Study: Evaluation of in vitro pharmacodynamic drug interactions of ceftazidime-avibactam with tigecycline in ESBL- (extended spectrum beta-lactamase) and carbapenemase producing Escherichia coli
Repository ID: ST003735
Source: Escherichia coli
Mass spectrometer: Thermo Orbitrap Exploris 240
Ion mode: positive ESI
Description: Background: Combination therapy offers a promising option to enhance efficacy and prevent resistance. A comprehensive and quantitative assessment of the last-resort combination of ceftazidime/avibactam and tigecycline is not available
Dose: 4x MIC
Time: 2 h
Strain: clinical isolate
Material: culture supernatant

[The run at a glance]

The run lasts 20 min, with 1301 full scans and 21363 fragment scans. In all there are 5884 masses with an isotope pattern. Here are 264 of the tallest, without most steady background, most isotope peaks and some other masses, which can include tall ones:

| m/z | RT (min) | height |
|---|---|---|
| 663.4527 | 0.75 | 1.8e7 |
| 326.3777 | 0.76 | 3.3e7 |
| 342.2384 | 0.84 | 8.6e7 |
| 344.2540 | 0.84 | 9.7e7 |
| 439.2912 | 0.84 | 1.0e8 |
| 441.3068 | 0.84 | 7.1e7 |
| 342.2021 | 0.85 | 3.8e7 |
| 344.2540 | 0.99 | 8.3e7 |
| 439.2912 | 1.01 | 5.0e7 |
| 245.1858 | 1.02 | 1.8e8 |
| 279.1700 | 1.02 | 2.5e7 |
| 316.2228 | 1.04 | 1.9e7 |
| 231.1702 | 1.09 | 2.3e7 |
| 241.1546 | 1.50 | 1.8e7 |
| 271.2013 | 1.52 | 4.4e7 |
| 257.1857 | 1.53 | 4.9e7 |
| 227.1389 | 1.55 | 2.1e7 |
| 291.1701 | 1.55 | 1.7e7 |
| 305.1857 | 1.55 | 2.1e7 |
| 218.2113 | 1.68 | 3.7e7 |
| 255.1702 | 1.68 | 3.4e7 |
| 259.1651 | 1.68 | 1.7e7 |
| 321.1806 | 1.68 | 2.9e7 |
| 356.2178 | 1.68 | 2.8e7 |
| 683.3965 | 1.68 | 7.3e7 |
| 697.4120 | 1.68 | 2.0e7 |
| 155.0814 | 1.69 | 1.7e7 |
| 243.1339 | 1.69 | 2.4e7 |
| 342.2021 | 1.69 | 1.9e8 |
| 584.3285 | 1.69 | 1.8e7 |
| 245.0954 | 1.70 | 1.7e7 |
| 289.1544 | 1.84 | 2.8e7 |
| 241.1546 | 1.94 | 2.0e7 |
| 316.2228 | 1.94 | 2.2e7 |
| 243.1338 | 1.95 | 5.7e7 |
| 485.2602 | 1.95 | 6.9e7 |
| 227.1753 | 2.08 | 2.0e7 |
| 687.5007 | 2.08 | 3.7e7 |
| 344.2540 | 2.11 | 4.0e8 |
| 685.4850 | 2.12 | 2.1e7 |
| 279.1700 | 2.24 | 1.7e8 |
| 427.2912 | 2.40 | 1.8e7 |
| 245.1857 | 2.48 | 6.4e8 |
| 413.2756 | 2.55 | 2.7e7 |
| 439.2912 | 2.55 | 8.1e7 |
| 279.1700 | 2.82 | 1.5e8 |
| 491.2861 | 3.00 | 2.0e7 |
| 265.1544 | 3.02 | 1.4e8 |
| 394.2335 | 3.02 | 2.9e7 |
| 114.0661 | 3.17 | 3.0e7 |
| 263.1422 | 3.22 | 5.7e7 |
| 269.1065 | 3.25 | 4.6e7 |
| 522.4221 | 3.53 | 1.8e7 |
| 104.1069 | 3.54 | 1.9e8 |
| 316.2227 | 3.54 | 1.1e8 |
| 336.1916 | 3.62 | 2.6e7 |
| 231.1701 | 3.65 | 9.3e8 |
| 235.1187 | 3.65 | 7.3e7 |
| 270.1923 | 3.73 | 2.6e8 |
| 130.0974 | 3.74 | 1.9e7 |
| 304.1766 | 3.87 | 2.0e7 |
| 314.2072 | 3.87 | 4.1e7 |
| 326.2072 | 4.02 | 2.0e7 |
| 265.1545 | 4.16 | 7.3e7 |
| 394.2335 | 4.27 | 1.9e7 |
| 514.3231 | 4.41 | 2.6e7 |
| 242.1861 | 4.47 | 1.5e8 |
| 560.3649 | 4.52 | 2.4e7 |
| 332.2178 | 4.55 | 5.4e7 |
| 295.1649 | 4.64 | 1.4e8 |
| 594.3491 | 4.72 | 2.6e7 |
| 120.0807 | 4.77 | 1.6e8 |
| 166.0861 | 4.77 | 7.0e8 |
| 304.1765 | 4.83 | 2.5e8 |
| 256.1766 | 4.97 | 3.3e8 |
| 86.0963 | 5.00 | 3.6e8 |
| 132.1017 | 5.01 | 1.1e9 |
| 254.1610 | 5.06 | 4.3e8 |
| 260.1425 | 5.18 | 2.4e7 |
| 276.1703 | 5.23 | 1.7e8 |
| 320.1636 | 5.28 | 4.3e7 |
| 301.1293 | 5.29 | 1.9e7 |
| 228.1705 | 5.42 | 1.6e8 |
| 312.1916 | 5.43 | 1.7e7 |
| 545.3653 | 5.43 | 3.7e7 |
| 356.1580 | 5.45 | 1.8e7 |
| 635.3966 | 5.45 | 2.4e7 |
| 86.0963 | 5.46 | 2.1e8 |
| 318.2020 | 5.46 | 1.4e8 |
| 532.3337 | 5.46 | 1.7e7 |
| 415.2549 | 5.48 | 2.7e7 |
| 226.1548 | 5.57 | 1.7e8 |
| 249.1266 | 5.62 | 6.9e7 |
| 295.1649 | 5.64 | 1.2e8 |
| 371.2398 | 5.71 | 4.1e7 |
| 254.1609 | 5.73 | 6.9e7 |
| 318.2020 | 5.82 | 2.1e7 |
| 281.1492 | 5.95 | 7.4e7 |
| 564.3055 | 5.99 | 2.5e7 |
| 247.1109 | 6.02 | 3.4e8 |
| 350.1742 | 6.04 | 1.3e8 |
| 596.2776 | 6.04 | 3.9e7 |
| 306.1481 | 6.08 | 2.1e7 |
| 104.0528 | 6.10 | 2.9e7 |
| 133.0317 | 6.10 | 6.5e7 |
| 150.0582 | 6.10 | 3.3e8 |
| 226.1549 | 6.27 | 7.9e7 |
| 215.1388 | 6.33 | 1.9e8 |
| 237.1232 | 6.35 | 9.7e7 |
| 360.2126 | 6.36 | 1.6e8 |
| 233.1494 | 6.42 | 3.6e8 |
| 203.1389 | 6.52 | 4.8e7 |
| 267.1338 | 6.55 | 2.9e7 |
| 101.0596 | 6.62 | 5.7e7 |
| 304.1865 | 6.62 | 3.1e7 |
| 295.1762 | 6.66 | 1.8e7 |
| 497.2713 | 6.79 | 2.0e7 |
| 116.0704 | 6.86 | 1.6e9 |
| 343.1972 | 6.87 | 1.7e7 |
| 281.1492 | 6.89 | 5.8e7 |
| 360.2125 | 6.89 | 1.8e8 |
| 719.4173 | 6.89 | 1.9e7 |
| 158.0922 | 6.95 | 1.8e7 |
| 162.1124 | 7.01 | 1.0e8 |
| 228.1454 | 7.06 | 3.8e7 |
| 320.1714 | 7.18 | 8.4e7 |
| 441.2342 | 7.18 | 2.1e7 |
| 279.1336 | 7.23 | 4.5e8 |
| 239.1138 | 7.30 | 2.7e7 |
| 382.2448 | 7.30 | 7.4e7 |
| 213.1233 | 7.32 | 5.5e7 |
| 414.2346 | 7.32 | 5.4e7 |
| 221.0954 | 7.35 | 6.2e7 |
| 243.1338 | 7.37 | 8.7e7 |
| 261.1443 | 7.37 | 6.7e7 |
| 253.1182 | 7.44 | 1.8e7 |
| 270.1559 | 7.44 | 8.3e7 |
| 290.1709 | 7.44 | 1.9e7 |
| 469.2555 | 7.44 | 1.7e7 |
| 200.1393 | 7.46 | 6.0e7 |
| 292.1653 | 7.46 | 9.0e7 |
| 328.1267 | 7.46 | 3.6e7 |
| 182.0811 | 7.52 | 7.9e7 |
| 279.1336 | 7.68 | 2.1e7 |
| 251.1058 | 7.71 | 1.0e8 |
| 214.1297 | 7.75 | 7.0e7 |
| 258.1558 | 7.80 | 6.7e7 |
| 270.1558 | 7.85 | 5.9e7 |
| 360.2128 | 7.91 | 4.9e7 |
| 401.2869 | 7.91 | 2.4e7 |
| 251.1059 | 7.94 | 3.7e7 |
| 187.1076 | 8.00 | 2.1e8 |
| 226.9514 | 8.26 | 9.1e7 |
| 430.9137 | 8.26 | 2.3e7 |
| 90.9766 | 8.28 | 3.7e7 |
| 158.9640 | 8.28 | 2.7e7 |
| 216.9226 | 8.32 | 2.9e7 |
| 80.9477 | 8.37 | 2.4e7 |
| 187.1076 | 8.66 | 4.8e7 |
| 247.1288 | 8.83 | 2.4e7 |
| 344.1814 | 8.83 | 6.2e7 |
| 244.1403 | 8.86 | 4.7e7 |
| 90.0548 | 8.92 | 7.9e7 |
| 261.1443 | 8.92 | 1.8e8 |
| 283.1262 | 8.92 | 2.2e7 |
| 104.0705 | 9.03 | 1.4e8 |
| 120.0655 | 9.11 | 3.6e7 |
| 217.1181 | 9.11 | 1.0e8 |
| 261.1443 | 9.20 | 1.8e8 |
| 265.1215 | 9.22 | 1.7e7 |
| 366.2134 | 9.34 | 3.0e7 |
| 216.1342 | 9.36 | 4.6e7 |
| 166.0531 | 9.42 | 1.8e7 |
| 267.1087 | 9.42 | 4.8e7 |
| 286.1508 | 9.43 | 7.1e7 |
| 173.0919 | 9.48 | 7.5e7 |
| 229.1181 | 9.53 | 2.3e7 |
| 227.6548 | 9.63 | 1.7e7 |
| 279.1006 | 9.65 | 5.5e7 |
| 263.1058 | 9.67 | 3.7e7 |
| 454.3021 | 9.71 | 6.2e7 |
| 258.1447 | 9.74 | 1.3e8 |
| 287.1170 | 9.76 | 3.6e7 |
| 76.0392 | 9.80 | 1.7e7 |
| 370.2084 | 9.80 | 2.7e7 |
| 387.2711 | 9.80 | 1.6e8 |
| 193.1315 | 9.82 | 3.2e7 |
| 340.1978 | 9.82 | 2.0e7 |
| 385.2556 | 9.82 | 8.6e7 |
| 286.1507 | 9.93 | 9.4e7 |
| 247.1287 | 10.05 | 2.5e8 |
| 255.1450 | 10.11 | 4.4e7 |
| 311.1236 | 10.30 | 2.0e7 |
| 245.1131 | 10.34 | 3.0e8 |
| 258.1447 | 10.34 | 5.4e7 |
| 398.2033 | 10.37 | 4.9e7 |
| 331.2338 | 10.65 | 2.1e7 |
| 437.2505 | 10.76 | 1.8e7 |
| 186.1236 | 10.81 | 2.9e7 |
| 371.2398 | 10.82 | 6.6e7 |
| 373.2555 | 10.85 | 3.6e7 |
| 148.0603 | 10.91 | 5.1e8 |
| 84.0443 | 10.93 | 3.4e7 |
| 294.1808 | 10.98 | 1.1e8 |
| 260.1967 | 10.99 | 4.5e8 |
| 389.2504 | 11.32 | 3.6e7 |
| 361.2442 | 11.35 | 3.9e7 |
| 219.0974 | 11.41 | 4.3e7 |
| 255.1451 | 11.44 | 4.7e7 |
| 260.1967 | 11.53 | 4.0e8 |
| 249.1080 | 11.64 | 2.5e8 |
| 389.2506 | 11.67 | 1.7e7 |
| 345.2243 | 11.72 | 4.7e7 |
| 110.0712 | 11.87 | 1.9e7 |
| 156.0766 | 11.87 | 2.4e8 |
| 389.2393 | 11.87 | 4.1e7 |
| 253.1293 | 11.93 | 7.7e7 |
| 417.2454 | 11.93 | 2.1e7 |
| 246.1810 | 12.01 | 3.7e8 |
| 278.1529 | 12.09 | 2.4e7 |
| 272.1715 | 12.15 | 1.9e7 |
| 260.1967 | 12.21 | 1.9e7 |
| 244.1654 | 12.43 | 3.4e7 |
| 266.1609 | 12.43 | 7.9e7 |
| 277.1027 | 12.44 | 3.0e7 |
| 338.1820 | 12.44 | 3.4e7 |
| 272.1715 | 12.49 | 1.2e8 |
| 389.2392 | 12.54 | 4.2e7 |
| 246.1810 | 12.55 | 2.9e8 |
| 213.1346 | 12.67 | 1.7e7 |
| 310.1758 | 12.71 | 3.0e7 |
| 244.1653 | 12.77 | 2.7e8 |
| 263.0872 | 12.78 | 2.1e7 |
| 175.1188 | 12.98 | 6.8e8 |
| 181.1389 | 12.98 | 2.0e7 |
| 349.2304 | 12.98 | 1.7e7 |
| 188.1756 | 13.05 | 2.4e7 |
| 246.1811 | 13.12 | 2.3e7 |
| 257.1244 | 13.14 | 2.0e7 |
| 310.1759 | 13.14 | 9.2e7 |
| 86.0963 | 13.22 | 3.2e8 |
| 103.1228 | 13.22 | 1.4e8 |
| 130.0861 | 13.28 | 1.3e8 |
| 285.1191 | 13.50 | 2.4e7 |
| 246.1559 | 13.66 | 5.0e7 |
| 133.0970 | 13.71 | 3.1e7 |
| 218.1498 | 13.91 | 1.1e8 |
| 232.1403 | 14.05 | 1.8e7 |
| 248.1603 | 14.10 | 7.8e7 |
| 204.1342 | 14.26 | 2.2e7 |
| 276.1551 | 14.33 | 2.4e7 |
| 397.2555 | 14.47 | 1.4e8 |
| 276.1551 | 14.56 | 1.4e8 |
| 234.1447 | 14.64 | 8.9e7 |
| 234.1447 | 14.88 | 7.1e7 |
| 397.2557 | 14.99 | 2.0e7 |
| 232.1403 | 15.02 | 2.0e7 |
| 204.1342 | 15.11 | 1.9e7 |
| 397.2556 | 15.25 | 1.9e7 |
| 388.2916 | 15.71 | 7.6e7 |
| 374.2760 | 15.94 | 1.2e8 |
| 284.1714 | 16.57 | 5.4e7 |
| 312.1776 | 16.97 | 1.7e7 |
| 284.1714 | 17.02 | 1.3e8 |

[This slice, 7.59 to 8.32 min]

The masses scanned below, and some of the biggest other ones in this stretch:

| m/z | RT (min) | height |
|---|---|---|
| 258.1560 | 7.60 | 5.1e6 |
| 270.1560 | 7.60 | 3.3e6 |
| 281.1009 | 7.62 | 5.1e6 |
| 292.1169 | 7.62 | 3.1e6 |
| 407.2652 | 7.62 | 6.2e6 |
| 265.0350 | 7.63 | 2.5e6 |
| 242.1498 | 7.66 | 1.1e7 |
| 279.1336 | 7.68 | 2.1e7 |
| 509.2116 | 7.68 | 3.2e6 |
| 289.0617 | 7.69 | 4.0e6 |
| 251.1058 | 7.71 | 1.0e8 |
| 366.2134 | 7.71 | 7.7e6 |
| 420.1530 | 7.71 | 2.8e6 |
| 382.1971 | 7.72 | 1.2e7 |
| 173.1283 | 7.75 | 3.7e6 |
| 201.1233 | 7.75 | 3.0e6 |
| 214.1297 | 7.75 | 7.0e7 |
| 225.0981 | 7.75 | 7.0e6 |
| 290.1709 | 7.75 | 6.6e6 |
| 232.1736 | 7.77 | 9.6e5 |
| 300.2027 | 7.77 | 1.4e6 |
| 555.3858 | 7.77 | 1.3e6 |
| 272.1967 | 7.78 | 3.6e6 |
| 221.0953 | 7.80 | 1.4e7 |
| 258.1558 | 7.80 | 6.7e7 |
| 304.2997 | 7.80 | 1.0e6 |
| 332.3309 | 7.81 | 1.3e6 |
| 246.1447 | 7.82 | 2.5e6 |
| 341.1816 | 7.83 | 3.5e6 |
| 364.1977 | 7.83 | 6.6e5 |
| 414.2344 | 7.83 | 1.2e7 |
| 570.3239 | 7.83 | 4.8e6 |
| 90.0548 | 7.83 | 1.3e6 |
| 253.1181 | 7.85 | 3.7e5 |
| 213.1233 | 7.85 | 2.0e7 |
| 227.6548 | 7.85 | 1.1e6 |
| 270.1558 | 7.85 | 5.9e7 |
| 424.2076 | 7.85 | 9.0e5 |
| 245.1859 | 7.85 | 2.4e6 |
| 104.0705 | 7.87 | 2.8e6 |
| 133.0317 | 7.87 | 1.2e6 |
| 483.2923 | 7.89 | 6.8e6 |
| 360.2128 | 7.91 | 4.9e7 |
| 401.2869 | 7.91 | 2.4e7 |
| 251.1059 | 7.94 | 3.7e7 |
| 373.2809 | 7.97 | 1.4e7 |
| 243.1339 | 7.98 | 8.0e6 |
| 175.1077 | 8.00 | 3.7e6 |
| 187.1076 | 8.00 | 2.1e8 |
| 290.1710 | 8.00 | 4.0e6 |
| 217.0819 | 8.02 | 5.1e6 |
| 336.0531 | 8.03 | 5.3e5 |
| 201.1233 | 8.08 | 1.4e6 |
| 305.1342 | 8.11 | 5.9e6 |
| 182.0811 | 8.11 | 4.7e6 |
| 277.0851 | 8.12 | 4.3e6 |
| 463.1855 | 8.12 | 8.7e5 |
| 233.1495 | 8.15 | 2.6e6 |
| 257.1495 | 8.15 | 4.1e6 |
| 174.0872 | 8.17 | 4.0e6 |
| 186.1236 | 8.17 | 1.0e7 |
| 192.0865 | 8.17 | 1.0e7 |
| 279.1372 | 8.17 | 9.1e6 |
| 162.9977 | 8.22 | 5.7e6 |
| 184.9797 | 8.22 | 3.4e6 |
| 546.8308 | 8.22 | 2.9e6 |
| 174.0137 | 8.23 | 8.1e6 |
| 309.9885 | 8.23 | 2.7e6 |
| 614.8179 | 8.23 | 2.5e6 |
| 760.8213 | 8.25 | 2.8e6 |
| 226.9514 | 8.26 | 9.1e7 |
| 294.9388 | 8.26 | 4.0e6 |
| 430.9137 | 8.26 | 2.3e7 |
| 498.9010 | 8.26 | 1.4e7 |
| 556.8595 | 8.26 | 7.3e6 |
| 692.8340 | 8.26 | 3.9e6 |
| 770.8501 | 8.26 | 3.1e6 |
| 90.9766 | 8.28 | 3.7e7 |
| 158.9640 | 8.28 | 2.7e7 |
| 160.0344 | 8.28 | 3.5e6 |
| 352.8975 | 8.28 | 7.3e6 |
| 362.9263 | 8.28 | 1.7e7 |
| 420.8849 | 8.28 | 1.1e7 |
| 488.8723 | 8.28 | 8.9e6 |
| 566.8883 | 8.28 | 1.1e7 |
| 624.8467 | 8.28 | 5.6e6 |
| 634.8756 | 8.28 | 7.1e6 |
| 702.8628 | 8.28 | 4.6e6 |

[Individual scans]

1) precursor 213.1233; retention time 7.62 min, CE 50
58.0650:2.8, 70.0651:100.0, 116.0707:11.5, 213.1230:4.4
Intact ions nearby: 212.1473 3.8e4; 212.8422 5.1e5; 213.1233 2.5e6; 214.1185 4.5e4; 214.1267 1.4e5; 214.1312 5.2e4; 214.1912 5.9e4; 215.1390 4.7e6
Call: C10H17N2O3+; most likely C10H16N2O3 as [M+H]+. No structure assigned. Estimated probability 1.00.
Ranked candidates for C10H16N2O3 [M+H]+:
Pro-Pro, O=C(O)C1CCCN1C(=O)C1CCCN1, p=0.36
something else, p=0.64
Peak assignments:
213.1230 = C10H17N2O3+ precursor
116.0707 = C5H10NO2+
70.0651 = C4H8N+

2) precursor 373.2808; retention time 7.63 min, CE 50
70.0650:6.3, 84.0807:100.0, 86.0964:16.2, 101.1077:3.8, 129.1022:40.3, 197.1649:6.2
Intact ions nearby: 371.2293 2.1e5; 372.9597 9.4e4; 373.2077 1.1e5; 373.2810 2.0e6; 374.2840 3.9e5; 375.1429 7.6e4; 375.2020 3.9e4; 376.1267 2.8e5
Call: Tentatively Leu-Lys-Leu, CC(C)CC(N)C(=O)NC(CCCCN)C(=O)NC(CC(C)C)C(=O)O or a related isomer (C18H36N4O4, [M+H]+). Estimated probability 0.53. Likely class: Polypeptides.
Peak assignments:
197.1649 = C11H21N2O+
129.1022 = C6H13N2O+
86.0964 = C5H12N+
84.0807 = C5H10N+
70.0650 = C4H8N+

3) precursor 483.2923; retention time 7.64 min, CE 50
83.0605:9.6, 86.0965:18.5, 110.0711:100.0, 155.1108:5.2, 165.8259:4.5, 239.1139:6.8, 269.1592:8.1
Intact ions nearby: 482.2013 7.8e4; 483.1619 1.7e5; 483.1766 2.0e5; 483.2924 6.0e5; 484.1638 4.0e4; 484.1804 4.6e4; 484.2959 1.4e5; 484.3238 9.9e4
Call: C22H39N6O6+; most likely C22H38N6O6 as [M+H]+. No structure assigned. Estimated probability 0.95. Likely class: Polypeptides.
Peak assignments:
239.1139 = C10H15N4O3+
110.0711 = C5H8N3+
86.0965 = C5H12N+
83.0605 = C4H7N2+

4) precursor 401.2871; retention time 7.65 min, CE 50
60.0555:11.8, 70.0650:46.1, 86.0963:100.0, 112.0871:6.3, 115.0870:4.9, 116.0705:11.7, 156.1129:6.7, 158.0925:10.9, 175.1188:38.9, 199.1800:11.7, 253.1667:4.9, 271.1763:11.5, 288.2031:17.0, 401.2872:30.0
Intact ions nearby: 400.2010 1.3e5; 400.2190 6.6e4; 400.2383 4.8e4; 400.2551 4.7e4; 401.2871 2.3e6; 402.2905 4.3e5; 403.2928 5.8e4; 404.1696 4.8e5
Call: [M+H]+ of C18H36N6O4: isoleucylleucylarginine, CCC(C)C(N)C(=O)NC(CC(C)C)C(=O)NC(CCCN=C(N)N)C(=O)O, or an isomer much like it. Estimated probability 0.98. Likely class: Polypeptides.
Peak assignments:
401.2872 = C18H37N6O4+ precursor
288.2031 = C12H26N5O3+
271.1763 = C12H23N4O3+
253.1667 = C12H21N4O2+
199.1800 = C11H23N2O+
175.1188 = C6H15N4O2+
158.0925 = C6H12N3O2+
156.1129 = C7H14N3O+
116.0705 = C5H10NO2+
115.0870 = C5H11N2O+
112.0871 = C5H10N3+
86.0963 = C5H12N+
70.0650 = C4H8N+

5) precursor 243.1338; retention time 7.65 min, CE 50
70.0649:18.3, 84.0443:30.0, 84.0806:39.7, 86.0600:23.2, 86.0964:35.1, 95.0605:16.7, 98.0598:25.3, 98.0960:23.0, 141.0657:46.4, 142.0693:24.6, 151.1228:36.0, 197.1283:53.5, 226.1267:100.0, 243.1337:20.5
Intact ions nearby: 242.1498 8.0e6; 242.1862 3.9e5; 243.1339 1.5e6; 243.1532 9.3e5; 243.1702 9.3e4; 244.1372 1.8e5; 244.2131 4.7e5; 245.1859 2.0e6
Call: C11H19N2O4+; most likely C11H18N2O4 as [M+H]+. No structure assigned. Estimated probability 0.90. Likely class: Carboxylic acids and derivatives.
Peak assignments:
243.1337 = C11H19N2O4+ precursor
197.1283 = C10H17N2O2+
151.1228 = C9H15N2+
141.0657 = C6H9N2O2+
98.0960 = C6H12N+
98.0598 = C5H8NO+
95.0605 = C5H7N2+
86.0964 = C5H12N+
86.0600 = C4H8NO+
84.0806 = C5H10N+
84.0443 = C4H6NO+
70.0649 = C4H8N+

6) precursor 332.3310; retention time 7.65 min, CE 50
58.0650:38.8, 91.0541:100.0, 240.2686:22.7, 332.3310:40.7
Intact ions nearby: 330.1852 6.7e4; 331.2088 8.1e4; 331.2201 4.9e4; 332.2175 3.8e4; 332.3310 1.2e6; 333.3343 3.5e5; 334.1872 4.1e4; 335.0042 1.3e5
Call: The ion is C23H42N+. Estimated probability 1.00. Likely class: Benzene and substituted derivatives.
Peak assignments:
332.3310 = C23H42N+ precursor
240.2686 = C16H34N+
91.0541 = C7H7+
58.0650 = C3H8N+

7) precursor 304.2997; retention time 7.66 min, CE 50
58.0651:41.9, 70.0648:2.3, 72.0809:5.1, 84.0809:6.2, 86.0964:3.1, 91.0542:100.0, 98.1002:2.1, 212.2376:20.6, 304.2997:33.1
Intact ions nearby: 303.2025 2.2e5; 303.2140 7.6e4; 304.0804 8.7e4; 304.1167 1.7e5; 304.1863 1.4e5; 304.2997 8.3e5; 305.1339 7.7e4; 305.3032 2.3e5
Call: The ion is C21H38N+. Estimated probability 1.00. Likely class: Benzene and substituted derivatives.
Peak assignments:
304.2997 = C21H38N+ precursor
212.2376 = C14H30N+
91.0542 = C7H7+
84.0809 = C5H10N+
72.0809 = C4H10N+
58.0651 = C3H8N+

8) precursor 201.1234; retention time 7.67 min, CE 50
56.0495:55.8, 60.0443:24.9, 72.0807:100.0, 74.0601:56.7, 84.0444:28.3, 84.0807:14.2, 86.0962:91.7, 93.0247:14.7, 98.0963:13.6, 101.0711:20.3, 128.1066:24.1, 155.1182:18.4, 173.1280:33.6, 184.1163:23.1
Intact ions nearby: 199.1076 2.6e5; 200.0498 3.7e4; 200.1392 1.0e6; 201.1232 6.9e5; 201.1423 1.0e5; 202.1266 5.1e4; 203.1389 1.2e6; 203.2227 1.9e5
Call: The ion is C9H17N2O3+. Estimated probability 1.00.
Ranked candidates for C9H16N2O3 [M+H]+:
3-[(1R)-1-hydroxyethyl]-6-propan-2-ylpiperazine-2,5-dione, CC(C)C1NC(=O)C(C(C)O)NC1=O, p=0.15
something else, p=0.85
Peak assignments:
173.1280 = C8H17N2O2+
155.1182 = C8H15N2O+
128.1066 = C7H14NO+
101.0711 = C4H9N2O+
98.0963 = C6H12N+
86.0962 = C5H12N+
84.0807 = C5H10N+
84.0444 = C4H6NO+
74.0601 = C3H8NO+
72.0807 = C4H10N+
60.0443 = C2H6NO+
56.0495 = C3H6N+

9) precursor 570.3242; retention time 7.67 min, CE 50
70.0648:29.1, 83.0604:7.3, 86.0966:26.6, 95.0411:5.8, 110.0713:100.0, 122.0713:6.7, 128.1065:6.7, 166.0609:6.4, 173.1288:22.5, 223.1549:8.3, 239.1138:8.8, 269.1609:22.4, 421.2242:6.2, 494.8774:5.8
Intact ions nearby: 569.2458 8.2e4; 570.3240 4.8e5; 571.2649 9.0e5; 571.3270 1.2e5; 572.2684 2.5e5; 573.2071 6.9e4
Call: C25H44N7O8+; most likely C25H43N7O8 as [M+H]+. No structure assigned. Estimated probability 0.96. Likely class: Carboxylic acids and derivatives.
Peak assignments:
421.2242 = C24H29N4O3+
269.1609 = C12H21N4O3+
239.1138 = C10H15N4O3+
173.1288 = C8H17N2O2+
166.0609 = C7H8N3O2+
128.1065 = C7H14NO+
122.0713 = C6H8N3+
110.0713 = C5H8N3+
86.0966 = C5H12N+
83.0604 = C4H7N2+
70.0648 = C4H8N+

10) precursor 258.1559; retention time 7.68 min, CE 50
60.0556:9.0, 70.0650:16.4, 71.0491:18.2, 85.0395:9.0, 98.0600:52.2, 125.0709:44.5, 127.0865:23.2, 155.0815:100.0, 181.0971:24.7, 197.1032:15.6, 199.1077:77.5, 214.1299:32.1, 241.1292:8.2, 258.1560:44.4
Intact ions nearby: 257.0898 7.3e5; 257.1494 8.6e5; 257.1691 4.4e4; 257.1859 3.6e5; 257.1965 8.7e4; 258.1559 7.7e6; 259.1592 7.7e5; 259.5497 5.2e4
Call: C10H20N5O3+; most likely C10H19N5O3 as [M+H]+. No structure assigned. Estimated probability 0.98.
Ranked candidates for C10H19N5O3 [M+H]+:
CC(O)C1NC(=O)C(CCCNC(=N)N)NC1=O (in silico), p=0.22
something else, p=0.78
Peak assignments:
258.1560 = C10H20N5O3+ precursor
241.1292 = C10H17N4O3+
214.1299 = C8H16N5O2+
199.1077 = C9H15N2O3+
197.1032 = C8H13N4O2+
181.0971 = C9H13N2O2+
155.0815 = C7H11N2O2+
127.0865 = C6H11N2O+
125.0709 = C6H9N2O+
98.0600 = C5H8NO+
85.0395 = C3H5N2O+
71.0491 = C4H7O+
70.0650 = C4H8N+

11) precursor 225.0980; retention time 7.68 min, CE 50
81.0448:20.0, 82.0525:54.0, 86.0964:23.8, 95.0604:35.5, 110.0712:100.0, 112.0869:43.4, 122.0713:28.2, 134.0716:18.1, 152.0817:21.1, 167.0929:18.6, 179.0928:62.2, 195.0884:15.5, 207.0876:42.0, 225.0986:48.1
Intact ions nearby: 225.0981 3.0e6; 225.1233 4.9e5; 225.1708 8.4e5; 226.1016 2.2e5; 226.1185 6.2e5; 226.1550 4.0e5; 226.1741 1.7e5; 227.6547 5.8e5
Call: The ion is C9H13N4O3+. Estimated probability 0.99. Likely class: Carboxylic acids and derivatives.
Peak assignments:
225.0986 = C9H13N4O3+ precursor
207.0876 = C9H11N4O2+
195.0884 = C8H11N4O2+
179.0928 = C8H11N4O+
167.0929 = C7H11N4O+
152.0817 = C7H10N3O+
134.0716 = C7H8N3+
122.0713 = C6H8N3+
112.0869 = C5H10N3+
110.0712 = C5H8N3+
95.0604 = C5H7N2+
81.0448 = C4H5N2+

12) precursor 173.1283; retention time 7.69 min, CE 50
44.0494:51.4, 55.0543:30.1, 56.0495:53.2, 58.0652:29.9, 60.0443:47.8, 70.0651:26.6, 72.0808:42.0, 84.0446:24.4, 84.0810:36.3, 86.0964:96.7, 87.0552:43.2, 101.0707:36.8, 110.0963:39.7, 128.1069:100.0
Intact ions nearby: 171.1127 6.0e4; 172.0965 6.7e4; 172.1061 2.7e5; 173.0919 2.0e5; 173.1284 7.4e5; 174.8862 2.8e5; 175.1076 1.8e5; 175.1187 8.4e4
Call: The ion is C8H17N2O2+. Estimated probability 0.99.
Peak assignments:
128.1069 = C7H14NO+
110.0963 = C7H12N+
101.0707 = C4H9N2O+
87.0552 = C3H7N2O+
86.0964 = C5H12N+
84.0810 = C5H10N+
84.0446 = C4H6NO+
72.0808 = C4H10N+
70.0651 = C4H8N+
60.0443 = C2H6NO+
58.0652 = C3H8N+
56.0495 = C3H6N+
55.0543 = C4H7+
44.0494 = C2H6N+

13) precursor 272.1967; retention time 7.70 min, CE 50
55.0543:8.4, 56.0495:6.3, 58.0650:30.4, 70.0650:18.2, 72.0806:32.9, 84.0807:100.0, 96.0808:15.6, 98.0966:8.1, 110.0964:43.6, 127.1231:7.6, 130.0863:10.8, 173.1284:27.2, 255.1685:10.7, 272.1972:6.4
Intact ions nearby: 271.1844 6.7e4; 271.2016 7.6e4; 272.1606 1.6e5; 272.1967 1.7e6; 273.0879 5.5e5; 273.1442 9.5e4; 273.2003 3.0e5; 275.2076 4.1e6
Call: C13H26N3O3+; most likely C13H25N3O3 as [M+H]+. No structure assigned. Estimated probability 0.88. Likely class: Carboxylic acids and derivatives.
Peak assignments:
272.1972 = C13H26N3O3+ precursor
173.1284 = C8H17N2O2+
130.0863 = C6H12NO2+
127.1231 = C7H15N2+
110.0964 = C7H12N+
98.0966 = C6H12N+
96.0808 = C6H10N+
84.0807 = C5H10N+
72.0806 = C4H10N+
70.0650 = C4H8N+
58.0650 = C3H8N+
56.0495 = C3H6N+
55.0543 = C4H7+

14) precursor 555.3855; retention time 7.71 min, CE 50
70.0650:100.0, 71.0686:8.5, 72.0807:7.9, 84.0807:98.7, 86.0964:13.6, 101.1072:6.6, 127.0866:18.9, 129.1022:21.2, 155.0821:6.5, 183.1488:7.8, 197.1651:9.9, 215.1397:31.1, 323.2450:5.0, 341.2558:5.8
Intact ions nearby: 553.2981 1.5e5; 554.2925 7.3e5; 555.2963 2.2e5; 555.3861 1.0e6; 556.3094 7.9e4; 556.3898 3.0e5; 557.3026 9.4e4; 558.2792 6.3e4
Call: C27H51N6O6+; most likely C27H50N6O6 as [M+H]+. No structure assigned. Estimated probability 0.98. Likely class: Polypeptides.
Peak assignments:
215.1397 = C10H19N2O3+
197.1651 = C11H21N2O+
183.1488 = C10H19N2O+
155.0821 = C7H11N2O2+
129.1022 = C6H13N2O+
127.0866 = C6H11N2O+
101.1072 = C5H13N2+
86.0964 = C5H12N+
84.0807 = C5H10N+
72.0807 = C4H10N+
70.0650 = C4H8N+

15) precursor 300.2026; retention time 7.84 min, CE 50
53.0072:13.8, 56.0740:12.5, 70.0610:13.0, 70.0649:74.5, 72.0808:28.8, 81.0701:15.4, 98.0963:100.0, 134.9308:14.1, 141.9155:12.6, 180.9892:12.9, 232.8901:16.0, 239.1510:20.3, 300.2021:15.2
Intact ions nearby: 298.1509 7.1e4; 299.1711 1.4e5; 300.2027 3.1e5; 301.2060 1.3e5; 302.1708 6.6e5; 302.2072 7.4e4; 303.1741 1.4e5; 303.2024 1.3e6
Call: Small ions: 98.0963 C6H12N+, 81.0701 C6H9+, 72.0808 C4H10N+, 70.0649 C4H8N+. Possible markers: 70.0649 (proline immonium).

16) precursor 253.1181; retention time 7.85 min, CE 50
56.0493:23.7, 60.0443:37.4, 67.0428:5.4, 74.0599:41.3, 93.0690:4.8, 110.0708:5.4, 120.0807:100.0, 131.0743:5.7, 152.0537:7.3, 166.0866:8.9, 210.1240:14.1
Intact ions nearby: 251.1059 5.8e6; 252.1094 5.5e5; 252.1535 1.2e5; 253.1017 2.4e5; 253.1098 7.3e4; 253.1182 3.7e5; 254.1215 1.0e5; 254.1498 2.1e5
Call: Tentatively Ser-phe, NC(CO)C(=O)NC(Cc1ccccc1)C(=O)O or a related isomer (C12H16N2O4, [M+H]+). Estimated probability 0.64. Likely class: Carboxylic acids and derivatives. The spectrum may be mixed.
Ranked candidates for C12H16N2O4 [M+H]+:
Ser-phe, NC(CO)C(=O)NC(Cc1ccccc1)C(=O)O, p=0.15
H-Phe-Ser-OH, NC(Cc1ccccc1)C(=O)NC(CO)C(=O)O, p=0.04
something else, p=0.81
Peak assignments:
166.0866 = C9H12NO2+
120.0807 = C8H10N+
93.0690 = C7H9+
74.0599 = C3H8NO+
60.0443 = C2H6NO+
56.0493 = C3H6N+

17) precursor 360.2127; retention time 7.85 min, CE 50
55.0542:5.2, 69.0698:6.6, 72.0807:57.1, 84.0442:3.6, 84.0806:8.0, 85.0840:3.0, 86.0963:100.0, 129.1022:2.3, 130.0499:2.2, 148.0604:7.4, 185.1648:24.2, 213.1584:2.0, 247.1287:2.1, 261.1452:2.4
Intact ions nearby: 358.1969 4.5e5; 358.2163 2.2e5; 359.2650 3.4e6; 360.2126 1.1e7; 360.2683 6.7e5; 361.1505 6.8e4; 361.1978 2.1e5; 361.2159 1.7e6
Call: Tentatively Ile-Val-Glu, CCC(C)C(N)C(=O)NC(C(=O)NC(CCC(=O)O)C(=O)O)C(C)C or a related isomer (C16H29N3O6, [M+H]+). Estimated probability 0.52. Likely class: Polypeptides.
Ranked candidates for C16H29N3O6 [M+H]+:
Ile-Val-Glu, CCC(C)C(N)C(=O)NC(C(=O)NC(CCC(=O)O)C(=O)O)C(C)C, p=0.30
Leu-Val-Glu, CC(C)CC(N)C(=O)NC(C(=O)NC(CCC(=O)O)C(=O)O)C(C)C, p=0.06
Val-Ile-Glu, CCC(C)C(NC(=O)C(N)C(C)C)C(=O)NC(CCC(=O)O)C(=O)O, p=0.04
something else, p=0.60
Peak assignments:
185.1648 = C10H21N2O+
148.0604 = C5H10NO4+
86.0963 = C5H12N+
84.0806 = C5H10N+
72.0807 = C4H10N+
69.0698 = C5H9+
55.0542 = C4H7+

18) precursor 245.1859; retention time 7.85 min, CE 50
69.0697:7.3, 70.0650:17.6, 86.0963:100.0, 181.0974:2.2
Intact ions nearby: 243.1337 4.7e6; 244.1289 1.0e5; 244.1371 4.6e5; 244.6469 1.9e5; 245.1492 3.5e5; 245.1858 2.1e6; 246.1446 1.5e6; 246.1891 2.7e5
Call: Tentatively H-Leu-Ile-OH, CCC(C)C(NC(=O)C(N)CC(C)C)C(=O)O or a related isomer (C12H24N2O3, [M+H]+). Estimated probability 0.58.
Peak assignments:
86.0963 = C5H12N+
70.0650 = C4H8N+
69.0697 = C5H9+

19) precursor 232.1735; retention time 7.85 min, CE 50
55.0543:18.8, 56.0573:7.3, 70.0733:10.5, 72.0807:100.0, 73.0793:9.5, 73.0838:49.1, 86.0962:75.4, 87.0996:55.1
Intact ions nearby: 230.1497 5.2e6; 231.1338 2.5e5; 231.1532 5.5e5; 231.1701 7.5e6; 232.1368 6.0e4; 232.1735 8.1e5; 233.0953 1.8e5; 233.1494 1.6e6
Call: Tentatively ValylIsoleucine, CCC(C)C(NC(=O)C(N)C(C)C)C(=O)O or a related isomer (C11H22N2O3, [M+H]+). Estimated probability 0.51. Likely class: Carboxylic acids and derivatives. The selected precursor is its M+1 isotope peak.

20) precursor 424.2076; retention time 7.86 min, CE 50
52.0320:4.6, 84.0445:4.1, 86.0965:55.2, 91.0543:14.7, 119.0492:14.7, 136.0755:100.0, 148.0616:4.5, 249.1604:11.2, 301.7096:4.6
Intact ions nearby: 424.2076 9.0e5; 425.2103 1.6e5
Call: Tentatively Tyr-Ile-Glu, CCC(C)C(NC(=O)C(N)Cc1ccc(O)cc1)C(=O)NC(CCC(=O)O)C(=O)O or a related isomer (C20H29N3O7, [M+H]+). Estimated probability 0.53.
Peak assignments:
249.1604 = C14H21N2O2+
136.0755 = C8H10NO+
119.0492 = C8H7O+
91.0543 = C7H7+
86.0965 = C5H12N+
84.0445 = C4H6NO+

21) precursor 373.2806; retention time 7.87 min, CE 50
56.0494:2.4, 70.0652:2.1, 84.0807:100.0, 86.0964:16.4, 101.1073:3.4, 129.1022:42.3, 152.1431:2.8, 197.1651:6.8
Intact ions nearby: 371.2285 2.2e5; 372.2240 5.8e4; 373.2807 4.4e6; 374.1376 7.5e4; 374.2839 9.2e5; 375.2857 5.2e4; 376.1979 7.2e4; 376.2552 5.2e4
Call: Tentatively Leu-Lys-Leu, CC(C)CC(N)C(=O)NC(CCCCN)C(=O)NC(CC(C)C)C(=O)O or a related isomer (C18H36N4O4, [M+H]+). Estimated probability 0.53.
Peak assignments:
197.1651 = C11H21N2O+
129.1022 = C6H13N2O+
86.0964 = C5H12N+
84.0807 = C5H10N+

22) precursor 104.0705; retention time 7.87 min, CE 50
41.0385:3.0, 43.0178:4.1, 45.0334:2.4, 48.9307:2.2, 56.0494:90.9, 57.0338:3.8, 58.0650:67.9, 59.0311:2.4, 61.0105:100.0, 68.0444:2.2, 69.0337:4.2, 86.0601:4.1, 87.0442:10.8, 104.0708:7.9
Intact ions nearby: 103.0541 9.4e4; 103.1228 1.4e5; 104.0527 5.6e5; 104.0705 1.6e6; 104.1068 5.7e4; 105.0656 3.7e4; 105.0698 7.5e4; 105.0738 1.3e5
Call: C4H10NO2+; most likely C4H9NO2 as [M+H]+. No structure assigned. Estimated probability 0.85.
Ranked candidates for C4H9NO2 [M+H]+:
(3-aminooxetan-3-yl)methanol, NC1(CO)COC1, p=0.11
something else, p=0.89
Peak assignments:
104.0708 = C4H10NO2+ precursor
87.0442 = C4H7O2+
86.0601 = C4H8NO+
69.0337 = C4H5O+
58.0650 = C3H8N+
56.0494 = C3H6N+
43.0178 = C2H3O+

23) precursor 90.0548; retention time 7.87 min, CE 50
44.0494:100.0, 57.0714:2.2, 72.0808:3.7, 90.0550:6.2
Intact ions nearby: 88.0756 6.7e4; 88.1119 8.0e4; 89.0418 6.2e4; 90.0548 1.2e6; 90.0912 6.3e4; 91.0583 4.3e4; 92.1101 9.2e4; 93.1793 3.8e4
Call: Tentatively Alanine, CC(N)C(=O)O (C3H7NO2, [M+H]+). Estimated probability 0.51. Likely class: Carboxylic acids and derivatives.
Ranked candidates for C3H7NO2 [M+H]+:
Alanine, CC(N)C(=O)O, p=0.51
Sarcosine, CNCC(=O)O, p=0.13
something else, p=0.36
Peak assignments:
90.0550 = C3H8NO2+ precursor
44.0494 = C2H6N+

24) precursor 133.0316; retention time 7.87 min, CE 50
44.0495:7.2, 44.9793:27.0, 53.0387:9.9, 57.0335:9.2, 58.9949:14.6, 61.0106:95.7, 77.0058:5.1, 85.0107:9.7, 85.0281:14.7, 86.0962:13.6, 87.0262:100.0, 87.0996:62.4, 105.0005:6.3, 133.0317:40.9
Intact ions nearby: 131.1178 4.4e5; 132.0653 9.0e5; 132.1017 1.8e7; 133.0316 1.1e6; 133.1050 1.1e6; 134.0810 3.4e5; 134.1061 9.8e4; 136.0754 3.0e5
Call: Neutral losses: CH2O2 to 87.0262. Small ions: 85.0281 C4H5O2+, 57.0335 C3H5O+, 53.0387 C4H5+. The spectrum may be mixed.

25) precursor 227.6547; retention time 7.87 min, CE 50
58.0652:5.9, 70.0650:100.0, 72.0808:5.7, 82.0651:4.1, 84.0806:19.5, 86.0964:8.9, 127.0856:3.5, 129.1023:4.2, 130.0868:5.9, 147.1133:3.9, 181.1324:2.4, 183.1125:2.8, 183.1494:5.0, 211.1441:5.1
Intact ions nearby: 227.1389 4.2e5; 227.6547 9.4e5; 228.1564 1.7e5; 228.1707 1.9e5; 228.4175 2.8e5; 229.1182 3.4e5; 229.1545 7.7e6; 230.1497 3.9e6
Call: No annotation.

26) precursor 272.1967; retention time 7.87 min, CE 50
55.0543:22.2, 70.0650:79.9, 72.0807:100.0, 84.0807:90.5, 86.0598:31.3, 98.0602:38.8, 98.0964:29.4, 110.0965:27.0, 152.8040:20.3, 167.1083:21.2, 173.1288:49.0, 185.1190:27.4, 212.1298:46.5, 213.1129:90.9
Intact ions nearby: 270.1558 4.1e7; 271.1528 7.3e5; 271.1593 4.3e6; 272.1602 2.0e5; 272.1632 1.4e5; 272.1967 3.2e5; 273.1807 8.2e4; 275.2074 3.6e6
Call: C13H26N3O3+; most likely C13H25N3O3 as [M+H]+. No structure assigned. Estimated probability 0.82. Likely class: Carboxylic acids and derivatives. This scan alone may not settle the call. The spectrum may be mixed.
Peak assignments:
185.1190 = C13H15N+•
173.1288 = C8H17N2O2+
110.0965 = C7H12N+
98.0964 = C6H12N+
98.0602 = C5H8NO+
86.0598 = C4H8NO+
84.0807 = C5H10N+
72.0807 = C4H10N+
70.0650 = C4H8N+
55.0543 = C4H7+

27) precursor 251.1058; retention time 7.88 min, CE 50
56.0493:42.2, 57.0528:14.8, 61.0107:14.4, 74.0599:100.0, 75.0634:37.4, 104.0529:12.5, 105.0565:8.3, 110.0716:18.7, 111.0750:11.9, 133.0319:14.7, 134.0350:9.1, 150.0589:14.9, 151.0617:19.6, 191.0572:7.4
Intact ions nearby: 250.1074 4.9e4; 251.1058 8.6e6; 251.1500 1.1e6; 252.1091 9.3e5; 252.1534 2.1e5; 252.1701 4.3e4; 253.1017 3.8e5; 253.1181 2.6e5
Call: Tentatively Thr-Met, CSCCC(NC(=O)C(N)C(C)O)C(=O)O or a related isomer (C9H18N2O4S, [M+H]+). Estimated probability 0.59. Likely class: Carboxylic acids and derivatives.
Ranked candidates for C9H18N2O4S [M+H]+:
Thr-Met, CSCCC(NC(=O)C(N)C(C)O)C(=O)O, p=0.28
something else, p=0.72
Peak assignments:
150.0589 = C5H12NO2S+
133.0319 = C5H9O2S+
104.0529 = C4H10NS+
74.0599 = C3H8NO+
61.0107 = C2H5S+
56.0493 = C3H6N+

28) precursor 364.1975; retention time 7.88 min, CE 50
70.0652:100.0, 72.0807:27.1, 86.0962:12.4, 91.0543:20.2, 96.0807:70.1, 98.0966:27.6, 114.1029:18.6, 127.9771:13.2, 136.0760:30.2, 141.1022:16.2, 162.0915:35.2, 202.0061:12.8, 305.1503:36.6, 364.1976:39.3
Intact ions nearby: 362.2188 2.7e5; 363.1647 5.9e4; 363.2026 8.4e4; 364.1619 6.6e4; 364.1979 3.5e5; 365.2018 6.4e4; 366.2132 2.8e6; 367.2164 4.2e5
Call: C17H26N5O4+; most likely C17H25N5O4 as [M+H]+. No structure assigned. Estimated probability 0.82.
Peak assignments:
364.1976 = C17H26N5O4+ precursor
305.1503 = C16H21N2O4+
162.0915 = C10H12NO+
141.1022 = C7H13N2O+
136.0760 = C8H10NO+
114.1029 = C5H12N3+
98.0966 = C6H12N+
96.0807 = C6H10N+
91.0543 = C7H7+
86.0962 = C5H12N+
72.0807 = C4H10N+
70.0652 = C4H8N+

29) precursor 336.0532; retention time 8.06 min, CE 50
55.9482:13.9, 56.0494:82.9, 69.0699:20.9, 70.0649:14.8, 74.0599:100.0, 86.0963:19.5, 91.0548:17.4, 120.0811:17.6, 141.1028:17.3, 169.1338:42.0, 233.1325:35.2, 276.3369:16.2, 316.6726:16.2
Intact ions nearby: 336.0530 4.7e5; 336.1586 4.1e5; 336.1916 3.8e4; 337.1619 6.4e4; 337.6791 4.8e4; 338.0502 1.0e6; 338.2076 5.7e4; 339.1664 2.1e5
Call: Small ions: 120.0811 C8H10N+, 86.0963 C5H12N+, 74.0599 C3H8NO+, 70.0649 C4H8N+, 69.0699 C5H9+, 56.0494 C3H6N+. Possible markers: 120.0811 (phenylalanine immonium), 86.0963 (leucine or isoleucine immonium).

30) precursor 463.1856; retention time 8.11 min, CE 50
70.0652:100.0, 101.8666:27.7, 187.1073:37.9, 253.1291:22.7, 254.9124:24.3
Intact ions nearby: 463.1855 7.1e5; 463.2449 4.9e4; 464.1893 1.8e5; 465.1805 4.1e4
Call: Candidate ion formulas, none certain: C18H31N4O8S+ 0.27. Small ions: 70.0652 C4H8N+. Possible markers: 70.0652 (proline immonium).

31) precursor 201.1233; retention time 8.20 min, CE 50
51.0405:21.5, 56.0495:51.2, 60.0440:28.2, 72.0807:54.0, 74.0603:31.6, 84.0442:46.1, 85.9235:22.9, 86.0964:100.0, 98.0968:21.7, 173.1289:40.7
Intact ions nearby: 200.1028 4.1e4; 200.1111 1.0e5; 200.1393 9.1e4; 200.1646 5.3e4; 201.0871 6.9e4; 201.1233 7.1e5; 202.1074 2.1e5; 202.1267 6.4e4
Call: The ion is C9H17N2O3+. Estimated probability 1.00.
Peak assignments:
173.1289 = C8H17N2O2+
98.0968 = C6H12N+
86.0964 = C5H12N+
84.0442 = C4H6NO+
74.0603 = C3H8NO+
72.0807 = C4H10N+
60.0440 = C2H6NO+
56.0495 = C3H6N+

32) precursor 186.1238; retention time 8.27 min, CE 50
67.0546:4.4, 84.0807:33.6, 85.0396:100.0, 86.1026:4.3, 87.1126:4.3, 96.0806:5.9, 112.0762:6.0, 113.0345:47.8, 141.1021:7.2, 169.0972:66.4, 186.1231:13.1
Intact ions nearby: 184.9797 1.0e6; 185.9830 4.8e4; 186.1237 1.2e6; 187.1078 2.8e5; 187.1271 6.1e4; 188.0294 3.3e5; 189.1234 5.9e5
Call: The ion is C8H16N3O2+. Estimated probability 0.99. Likely class: Carboxylic acids and derivatives.
Ranked candidates for C8H15N3O2 [M+H]+:
NCCCCC1NC(=O)CNC1=O, p=0.34
something else, p=0.66
Peak assignments:
186.1231 = C8H16N3O2+ precursor
169.0972 = C8H13N2O2+
141.1021 = C7H13N2O+
113.0345 = C4H5N2O2+
112.0762 = C6H10NO+
96.0806 = C6H10N+
85.0396 = C3H5N2O+
84.0807 = C5H10N+
67.0546 = C5H7+

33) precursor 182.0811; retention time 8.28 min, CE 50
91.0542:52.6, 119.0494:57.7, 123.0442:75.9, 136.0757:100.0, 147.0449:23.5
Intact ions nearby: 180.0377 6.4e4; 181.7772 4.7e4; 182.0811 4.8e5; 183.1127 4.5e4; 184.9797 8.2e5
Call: [M+H]+, C9H11NO3, NC(Cc1ccc(O)cc1)C(=O)O, Tyrosine [level 2]. Compound class: Carboxylic acids and derivatives.
Peak assignments:
147.0449 = C9H7O2+
136.0757 = C8H10NO+ tyrosine immonium
123.0442 = C7H7O2+
119.0494 = C8H7O+
91.0542 = C7H7+ benzyl/tropylium

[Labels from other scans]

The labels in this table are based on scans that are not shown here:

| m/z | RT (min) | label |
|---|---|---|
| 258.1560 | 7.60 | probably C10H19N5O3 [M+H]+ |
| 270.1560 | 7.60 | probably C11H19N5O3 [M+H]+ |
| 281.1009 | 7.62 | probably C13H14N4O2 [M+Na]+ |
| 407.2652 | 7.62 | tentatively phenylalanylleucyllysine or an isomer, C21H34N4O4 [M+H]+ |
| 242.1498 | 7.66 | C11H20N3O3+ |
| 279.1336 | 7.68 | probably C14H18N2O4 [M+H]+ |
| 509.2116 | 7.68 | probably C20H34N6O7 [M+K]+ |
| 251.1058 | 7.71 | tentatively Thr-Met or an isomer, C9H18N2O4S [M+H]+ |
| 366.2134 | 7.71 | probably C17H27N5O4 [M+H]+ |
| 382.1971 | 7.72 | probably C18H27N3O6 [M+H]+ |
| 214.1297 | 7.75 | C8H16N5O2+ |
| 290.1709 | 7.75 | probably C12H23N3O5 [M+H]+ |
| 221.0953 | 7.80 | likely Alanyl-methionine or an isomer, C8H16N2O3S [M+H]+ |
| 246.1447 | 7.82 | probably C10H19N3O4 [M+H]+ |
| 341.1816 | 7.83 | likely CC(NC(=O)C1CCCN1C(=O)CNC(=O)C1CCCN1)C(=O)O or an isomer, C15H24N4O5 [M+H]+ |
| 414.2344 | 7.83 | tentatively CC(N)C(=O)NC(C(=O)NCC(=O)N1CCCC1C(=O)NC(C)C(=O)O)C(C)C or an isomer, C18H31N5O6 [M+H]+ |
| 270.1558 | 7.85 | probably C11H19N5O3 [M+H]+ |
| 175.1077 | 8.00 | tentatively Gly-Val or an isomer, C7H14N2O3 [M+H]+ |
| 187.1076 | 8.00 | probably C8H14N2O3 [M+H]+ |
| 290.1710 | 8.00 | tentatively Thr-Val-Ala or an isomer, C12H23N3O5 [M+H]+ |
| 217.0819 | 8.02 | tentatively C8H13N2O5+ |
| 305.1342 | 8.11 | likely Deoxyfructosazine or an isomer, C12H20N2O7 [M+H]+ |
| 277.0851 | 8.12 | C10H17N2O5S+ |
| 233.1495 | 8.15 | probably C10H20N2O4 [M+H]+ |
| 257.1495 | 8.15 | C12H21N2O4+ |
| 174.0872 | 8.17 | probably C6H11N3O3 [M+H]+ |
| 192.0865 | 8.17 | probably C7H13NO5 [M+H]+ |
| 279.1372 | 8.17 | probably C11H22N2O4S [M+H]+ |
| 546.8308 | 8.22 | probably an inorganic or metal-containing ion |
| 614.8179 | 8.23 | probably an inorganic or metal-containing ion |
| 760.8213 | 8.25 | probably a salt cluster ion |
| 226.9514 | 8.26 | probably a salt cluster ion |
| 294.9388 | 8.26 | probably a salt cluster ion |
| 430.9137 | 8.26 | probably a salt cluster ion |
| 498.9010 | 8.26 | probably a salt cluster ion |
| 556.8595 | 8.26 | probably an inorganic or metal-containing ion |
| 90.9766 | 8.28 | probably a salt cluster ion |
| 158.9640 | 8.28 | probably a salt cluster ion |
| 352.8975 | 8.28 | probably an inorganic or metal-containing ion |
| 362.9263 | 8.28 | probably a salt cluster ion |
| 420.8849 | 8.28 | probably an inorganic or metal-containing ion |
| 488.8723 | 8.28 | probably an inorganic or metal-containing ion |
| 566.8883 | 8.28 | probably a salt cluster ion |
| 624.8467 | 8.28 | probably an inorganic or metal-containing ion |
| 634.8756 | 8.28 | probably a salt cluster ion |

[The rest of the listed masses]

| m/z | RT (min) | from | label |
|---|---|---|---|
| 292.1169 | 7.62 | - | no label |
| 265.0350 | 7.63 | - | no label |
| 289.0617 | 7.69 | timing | probably [M+K]+ of the molecule that gives 251.1058 (tentatively Thr-Met or an isomer) |
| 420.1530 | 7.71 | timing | probably [M+K]+ of the molecule that gives 382.1971 (C18H27N3O6) |
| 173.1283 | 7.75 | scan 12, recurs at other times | C8H17N2O2+ (perhaps background, or a peak's tail) |
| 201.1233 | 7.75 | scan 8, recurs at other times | C9H17N2O3+ (perhaps background, or a peak's tail) |
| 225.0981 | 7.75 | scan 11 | C9H13N4O3+ |
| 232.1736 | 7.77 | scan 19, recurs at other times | perhaps an isotope peak of C11H23N2O3+ (perhaps background, or a peak's tail) |
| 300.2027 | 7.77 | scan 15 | no label |
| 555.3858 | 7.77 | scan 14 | probably C27H50N6O6 [M+H]+ |
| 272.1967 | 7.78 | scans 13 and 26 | probably C13H25N3O3 [M+H]+ |
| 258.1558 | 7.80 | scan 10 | probably C10H19N5O3 [M+H]+ |
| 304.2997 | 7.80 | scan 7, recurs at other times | C21H38N+ (perhaps background, or a peak's tail) |
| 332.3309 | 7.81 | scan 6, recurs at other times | C23H42N+ (perhaps background, or a peak's tail) |
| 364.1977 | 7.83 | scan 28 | probably C17H25N5O4 [M+H]+ |
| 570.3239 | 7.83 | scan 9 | probably C25H43N7O8 [M+H]+ |
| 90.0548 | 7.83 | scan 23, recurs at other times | tentatively Alanine, C3H7NO2 [M+H]+ (perhaps background, or a peak's tail) |
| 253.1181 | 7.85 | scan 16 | tentatively Ser-phe or an isomer, C12H16N2O4 [M+H]+ (the spectrum may be mixed) |
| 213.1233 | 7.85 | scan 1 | probably C10H16N2O3 [M+H]+ |
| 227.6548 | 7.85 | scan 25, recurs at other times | no label (perhaps background, or a peak's tail) |
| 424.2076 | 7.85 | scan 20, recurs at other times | tentatively Tyr-Ile-Glu or an isomer, C20H29N3O7 [M+H]+ (perhaps background, or a peak's tail) |
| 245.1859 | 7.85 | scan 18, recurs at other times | tentatively H-Leu-Ile-OH or an isomer, C12H24N2O3 [M+H]+ (perhaps background, or a peak's tail) |
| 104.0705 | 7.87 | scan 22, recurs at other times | probably C4H9NO2 [M+H]+ (perhaps background, or a peak's tail) |
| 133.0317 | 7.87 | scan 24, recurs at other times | no label (perhaps background, or a peak's tail) |
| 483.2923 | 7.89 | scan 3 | probably C22H38N6O6 [M+H]+ |
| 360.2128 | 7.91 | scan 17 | tentatively Ile-Val-Glu or an isomer, C16H29N3O6 [M+H]+ |
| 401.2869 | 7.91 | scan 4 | isoleucylleucylarginine or an isomer, C18H36N6O4 [M+H]+ |
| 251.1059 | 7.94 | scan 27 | tentatively Thr-Met or an isomer, C9H18N2O4S [M+H]+ |
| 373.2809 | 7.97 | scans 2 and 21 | tentatively Leu-Lys-Leu or an isomer, C18H36N4O4 [M+H]+ |
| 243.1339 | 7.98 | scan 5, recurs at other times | probably C11H18N2O4 [M+H]+ (perhaps background, or a peak's tail) |
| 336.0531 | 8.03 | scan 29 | no label |
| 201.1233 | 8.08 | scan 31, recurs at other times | C9H17N2O3+ (perhaps background, or a peak's tail) |
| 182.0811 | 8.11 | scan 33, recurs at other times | putatively Tyrosine, C9H11NO3 [M+H]+ (perhaps background, or a peak's tail) |
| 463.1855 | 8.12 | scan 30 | no label |
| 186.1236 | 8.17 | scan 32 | C8H16N3O2+ |
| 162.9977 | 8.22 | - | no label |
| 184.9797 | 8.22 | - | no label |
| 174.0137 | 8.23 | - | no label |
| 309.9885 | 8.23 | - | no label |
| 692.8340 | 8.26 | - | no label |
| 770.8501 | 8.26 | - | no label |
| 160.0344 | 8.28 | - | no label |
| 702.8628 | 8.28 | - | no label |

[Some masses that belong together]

- At 7.71 min, 2 masses probably come from one molecule, tentatively Thr-Met or an isomer (C9H18N2O4S): 251.1058 [M+H]+ and 289.0617 [M+K]+.
- At 7.72 min, 2 masses probably come from one molecule, C18H27N3O6: 382.1971 [M+H]+ and 420.1530 [M+K]+.